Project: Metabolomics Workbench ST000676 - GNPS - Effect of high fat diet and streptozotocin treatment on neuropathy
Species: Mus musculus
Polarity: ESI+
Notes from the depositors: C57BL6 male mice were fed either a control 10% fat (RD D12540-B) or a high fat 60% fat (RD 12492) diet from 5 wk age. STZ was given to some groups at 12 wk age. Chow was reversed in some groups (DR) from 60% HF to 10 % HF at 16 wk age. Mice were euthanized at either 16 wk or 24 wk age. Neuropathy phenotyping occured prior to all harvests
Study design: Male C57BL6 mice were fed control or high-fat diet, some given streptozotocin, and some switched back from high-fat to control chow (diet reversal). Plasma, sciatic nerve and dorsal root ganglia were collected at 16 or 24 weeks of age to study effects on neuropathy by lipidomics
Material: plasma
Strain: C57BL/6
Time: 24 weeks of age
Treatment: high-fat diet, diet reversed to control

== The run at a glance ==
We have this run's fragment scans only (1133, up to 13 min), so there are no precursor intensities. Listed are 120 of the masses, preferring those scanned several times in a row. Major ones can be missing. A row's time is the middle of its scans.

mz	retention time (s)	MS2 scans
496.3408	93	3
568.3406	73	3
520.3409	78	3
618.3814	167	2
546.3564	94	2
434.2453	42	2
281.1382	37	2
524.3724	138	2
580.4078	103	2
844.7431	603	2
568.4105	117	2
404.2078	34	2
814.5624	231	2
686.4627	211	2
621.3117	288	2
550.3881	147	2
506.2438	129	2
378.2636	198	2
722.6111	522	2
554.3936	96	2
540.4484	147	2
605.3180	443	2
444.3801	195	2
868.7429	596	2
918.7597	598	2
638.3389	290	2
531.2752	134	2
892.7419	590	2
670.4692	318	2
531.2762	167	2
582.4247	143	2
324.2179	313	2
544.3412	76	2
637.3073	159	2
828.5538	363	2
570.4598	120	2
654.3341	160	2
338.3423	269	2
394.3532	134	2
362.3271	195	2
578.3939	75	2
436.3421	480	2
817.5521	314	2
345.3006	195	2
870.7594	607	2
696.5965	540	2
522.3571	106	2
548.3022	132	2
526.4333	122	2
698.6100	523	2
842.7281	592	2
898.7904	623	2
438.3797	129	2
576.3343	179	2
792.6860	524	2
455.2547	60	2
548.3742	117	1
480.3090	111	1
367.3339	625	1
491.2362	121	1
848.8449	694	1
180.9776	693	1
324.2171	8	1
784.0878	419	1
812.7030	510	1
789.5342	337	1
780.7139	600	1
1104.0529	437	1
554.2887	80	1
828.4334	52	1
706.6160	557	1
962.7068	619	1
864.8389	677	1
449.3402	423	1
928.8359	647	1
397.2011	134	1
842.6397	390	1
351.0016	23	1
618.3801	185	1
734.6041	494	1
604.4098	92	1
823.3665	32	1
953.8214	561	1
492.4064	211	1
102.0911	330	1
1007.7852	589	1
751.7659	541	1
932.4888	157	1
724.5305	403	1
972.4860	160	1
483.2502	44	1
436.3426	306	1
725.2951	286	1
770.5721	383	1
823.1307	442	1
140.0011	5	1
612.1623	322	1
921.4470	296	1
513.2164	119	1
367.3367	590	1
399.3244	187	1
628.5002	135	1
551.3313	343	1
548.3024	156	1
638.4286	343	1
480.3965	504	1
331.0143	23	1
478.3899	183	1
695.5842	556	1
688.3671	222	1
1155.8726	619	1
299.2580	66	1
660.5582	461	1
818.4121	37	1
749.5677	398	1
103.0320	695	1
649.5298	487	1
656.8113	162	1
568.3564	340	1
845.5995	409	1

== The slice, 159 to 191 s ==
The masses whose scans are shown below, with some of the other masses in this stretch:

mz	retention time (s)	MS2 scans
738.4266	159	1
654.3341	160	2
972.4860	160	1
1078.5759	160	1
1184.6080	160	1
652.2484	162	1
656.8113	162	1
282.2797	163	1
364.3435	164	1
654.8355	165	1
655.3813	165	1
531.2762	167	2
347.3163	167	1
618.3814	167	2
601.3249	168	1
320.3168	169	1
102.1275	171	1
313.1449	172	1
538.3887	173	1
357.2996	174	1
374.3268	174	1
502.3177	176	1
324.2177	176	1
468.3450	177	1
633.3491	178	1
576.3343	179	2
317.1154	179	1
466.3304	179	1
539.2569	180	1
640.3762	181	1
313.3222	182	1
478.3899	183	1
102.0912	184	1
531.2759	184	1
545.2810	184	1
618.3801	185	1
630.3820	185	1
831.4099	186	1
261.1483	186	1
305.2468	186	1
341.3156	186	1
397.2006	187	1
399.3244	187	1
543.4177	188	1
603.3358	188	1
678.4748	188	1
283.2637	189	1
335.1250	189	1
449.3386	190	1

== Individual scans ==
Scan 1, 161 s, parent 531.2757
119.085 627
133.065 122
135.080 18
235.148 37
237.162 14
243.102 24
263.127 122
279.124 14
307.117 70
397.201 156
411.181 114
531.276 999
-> Ion formula probably C33H39O6+. Another ion of the same compound would help confirm this. (p = 0.83)

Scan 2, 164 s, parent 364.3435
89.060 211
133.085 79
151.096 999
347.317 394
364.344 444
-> Fragments: 347.317 C20H43O4+, 151.096 C6H15O4+. Likely 2-[2-(2-tetradecoxyethoxy)ethoxy]ethanol, CCCCCCCCCCCCCCOCCOCCOCCO or a close isomer (C20H42O4, [M+NH4]+). (p = 0.72) Likely class: Organooxygen compounds.

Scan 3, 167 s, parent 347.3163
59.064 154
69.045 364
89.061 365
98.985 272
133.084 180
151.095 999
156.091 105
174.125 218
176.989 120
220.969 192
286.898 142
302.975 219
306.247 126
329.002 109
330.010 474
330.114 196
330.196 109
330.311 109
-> Elutes with scan 2, and together they fit one molecule, C20H42O4, as [M+NH4]+ there and [M+H]+ here. The ion is then C20H43O4+.

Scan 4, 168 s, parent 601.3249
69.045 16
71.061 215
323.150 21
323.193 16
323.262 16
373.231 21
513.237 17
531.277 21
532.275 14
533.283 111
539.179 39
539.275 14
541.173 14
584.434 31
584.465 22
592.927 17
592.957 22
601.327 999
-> Fragments with one fitting formula: 71.061 C3H7N2+, 69.045 C3H5N2+.

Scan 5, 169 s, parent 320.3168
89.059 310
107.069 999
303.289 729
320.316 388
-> Assigned product ions: 303.289 C18H39O3+, 107.069 C4H11O3+. Tentatively 2-(2-tetradecoxyethoxy)ethanol, CCCCCCCCCCCCCCOCCOCCO or a related isomer (C18H38O3, [M+NH4]+). (p = 0.62)

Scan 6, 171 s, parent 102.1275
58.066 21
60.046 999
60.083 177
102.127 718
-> Ion formula probably C6H16N+.

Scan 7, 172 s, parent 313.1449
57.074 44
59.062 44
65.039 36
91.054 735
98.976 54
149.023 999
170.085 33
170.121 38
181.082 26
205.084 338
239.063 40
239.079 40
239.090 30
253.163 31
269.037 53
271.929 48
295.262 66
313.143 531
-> Likely Benzyl butyl phthalate, CCCCOC(=O)c1ccccc1C(=O)OCc1ccccc1 or a close isomer (C19H20O4, [M+H]+). This scan alone may not settle the call. (p = 0.85)

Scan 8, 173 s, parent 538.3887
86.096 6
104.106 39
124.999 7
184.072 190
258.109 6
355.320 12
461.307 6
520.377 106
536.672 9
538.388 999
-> Assigned ions: 520.377 C27H55NO6P+, 355.320 C22H43O3+, 184.072 C5H15NO4P+, 104.106 C5H14NO+. lysophosphatidylcholine; LPC 19:0; C27H56NO7P; [M+H]+. The spectrum gives chain length, not branching or attachment site.

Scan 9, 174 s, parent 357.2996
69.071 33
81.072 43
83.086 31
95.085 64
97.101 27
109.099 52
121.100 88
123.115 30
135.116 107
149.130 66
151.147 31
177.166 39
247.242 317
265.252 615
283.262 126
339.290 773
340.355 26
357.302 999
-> Fragment formulas: 339.290 C21H39O3+, 265.252 C18H33O+, 247.242 C18H31+. The ion is C21H41O4+. (p = 1.00) Likely class: Glycerolipids.

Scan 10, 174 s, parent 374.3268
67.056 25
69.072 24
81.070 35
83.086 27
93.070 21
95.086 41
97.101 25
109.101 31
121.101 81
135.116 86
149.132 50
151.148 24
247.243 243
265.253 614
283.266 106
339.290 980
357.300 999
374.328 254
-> Fragments: 357.300 C21H41O4+, 339.290 C21H39O3+, 265.253 C18H33O+. [M+NH4]+ of MG 18:1, C21H40O4. (p = 0.91)

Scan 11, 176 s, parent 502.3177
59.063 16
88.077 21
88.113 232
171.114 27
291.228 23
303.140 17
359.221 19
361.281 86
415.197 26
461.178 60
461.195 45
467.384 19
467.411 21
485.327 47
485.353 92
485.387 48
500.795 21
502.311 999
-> Fragments with one fitting formula: 88.113 C5H14N+.

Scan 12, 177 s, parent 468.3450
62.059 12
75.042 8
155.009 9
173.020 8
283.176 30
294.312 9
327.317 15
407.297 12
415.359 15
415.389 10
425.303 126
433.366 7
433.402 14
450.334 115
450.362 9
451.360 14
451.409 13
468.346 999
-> Tentative formulas, best first: C25H46N3O5+ 0.57. Top candidate: [M+H]+ of C25H45N3O5. Under C25H46N3O5+: assigned product ions: 450.334 C25H44N3O4+, 425.303 C23H41N2O5+, 155.009 C5H3N2O4+, 62.059 C2H8NO+. Neutral losses: H2O to 450.334.

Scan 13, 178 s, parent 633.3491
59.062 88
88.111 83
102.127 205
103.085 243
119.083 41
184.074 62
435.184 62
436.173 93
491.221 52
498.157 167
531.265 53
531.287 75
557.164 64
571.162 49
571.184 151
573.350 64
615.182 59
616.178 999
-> Fragments with one fitting formula: 102.127 C6H16N+, 88.111 C5H14N+.

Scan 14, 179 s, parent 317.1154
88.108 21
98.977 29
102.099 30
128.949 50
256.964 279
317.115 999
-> Ion formula probably C16H22KO4+. Another ion of the same compound would help confirm this.

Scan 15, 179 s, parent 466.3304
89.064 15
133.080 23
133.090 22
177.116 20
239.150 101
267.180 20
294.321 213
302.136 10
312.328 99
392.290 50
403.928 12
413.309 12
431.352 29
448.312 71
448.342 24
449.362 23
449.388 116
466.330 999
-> The ion is C23H49NO6P+. This scan alone may not settle the call.

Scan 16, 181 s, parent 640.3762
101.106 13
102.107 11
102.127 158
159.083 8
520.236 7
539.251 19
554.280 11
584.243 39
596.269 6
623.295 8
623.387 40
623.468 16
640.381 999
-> Fragments with one fitting formula: 102.127 C6H16N+, 101.106 C5H13N2+.

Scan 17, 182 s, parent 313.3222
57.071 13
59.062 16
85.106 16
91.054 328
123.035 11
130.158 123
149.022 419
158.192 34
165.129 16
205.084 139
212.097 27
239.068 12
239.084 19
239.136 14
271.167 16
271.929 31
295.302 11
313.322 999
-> Assigned product ions: 130.158 C8H20N+, 91.054 C7H7+. Ion formula probably C19H41N2O+.

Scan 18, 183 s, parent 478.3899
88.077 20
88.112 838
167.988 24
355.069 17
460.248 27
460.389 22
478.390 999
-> The ion is C29H52NO4+. This scan alone may not settle the call. (p = 0.95)

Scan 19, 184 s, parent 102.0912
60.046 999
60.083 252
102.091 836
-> Ion formula probably C5H12NO+.

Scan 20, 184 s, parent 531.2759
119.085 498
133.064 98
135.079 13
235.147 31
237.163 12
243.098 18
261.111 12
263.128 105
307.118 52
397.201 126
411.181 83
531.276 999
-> Ion formula probably C33H39O6+. Another ion of the same compound would help confirm this. (p = 0.68)

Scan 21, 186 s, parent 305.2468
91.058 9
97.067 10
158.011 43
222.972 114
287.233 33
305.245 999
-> The ion is C18H34NaO2+. Another ion of the same compound would help confirm this.

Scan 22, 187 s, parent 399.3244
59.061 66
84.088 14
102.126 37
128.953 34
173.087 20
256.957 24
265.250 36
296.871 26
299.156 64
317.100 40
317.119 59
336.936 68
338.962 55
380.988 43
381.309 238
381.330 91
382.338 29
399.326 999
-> Ion formula probably C27H43O2+. This scan alone may not settle the call.

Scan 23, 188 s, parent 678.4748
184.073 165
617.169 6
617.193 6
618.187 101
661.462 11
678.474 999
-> Tentatively the lipid PC 27:1;O (C35H68NO9P, [M+H]+). (p = 0.67)

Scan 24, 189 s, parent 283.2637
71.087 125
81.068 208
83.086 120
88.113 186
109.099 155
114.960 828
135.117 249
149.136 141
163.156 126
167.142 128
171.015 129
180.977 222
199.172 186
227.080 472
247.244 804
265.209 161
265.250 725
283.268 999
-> Fragments with one fitting formula: 83.086 C6H11+.

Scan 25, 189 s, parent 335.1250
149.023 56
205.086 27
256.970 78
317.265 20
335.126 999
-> Ion formula probably C19H20NaO4+. Another ion of the same compound would help confirm this.

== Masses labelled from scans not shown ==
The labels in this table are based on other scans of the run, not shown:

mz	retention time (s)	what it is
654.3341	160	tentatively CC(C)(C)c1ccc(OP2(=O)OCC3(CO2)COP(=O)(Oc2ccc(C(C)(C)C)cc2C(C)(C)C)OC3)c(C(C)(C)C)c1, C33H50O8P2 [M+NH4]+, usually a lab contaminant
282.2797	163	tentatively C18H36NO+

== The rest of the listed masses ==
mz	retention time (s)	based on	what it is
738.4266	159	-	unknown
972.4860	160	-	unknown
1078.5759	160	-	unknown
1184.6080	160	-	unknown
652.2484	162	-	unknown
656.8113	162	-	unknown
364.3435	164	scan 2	likely 2-[2-(2-tetradecoxyethoxy)ethoxy]ethanol or an isomer, C20H42O4 [M+NH4]+, usually a lab contaminant
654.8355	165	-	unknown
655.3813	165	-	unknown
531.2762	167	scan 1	tentatively C33H39O6+
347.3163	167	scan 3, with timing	probably [M+H]+ of the molecule that gives 364.3435 (likely 2-[2-(2-tetradecoxyethoxy)ethoxy]ethanol or an isomer), usually a lab contaminant
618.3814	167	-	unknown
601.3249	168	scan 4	unknown
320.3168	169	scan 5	tentatively 2-(2-tetradecoxyethoxy)ethanol or an isomer, C18H38O3 [M+NH4]+, usually a lab contaminant
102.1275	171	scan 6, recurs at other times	tentatively C6H16N+ (perhaps background, or a peak's tail)
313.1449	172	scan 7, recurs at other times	likely Benzyl butyl phthalate or an isomer, C19H20O4 [M+H]+, usually a lab contaminant (perhaps background, or a peak's tail)
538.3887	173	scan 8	LPC 19:0, C27H56NO7P [M+H]+
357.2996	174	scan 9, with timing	probably [M+H]+ of the molecule that gives 374.3268 (MG 18:1)
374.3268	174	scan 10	MG 18:1, C21H40O4 [M+NH4]+
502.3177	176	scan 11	unknown
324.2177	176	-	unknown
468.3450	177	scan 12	unknown
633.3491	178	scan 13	unknown
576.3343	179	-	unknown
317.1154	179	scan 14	tentatively C16H22KO4+
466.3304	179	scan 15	probably C23H49NO6P+
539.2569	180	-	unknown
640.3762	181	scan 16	unknown
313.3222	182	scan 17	tentatively C19H41N2O+
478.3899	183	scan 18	probably C29H52NO4+
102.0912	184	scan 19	tentatively C5H12NO+
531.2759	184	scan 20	tentatively C33H39O6+
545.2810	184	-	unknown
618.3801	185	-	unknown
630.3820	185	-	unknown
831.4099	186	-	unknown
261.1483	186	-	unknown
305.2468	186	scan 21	probably C18H34NaO2+
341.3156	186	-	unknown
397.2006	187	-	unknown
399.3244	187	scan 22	tentatively C27H43O2+
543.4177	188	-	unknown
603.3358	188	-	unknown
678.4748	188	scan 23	tentatively PC 27:1;O, C35H68NO9P [M+H]+
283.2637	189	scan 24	unknown
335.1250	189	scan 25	tentatively C19H20NaO4+
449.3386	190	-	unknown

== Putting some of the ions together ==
- At 164 s, 2 masses probably come from one molecule, likely 2-[2-(2-tetradecoxyethoxy)ethoxy]ethanol or an isomer (C20H42O4), usually a lab contaminant: 364.3435 [M+NH4]+ and 347.3163 [M+H]+.
- At 174 s, 2 masses probably come from one molecule, MG 18:1 (C21H40O4): 374.3268 [M+NH4]+ and 357.2996 [M+H]+.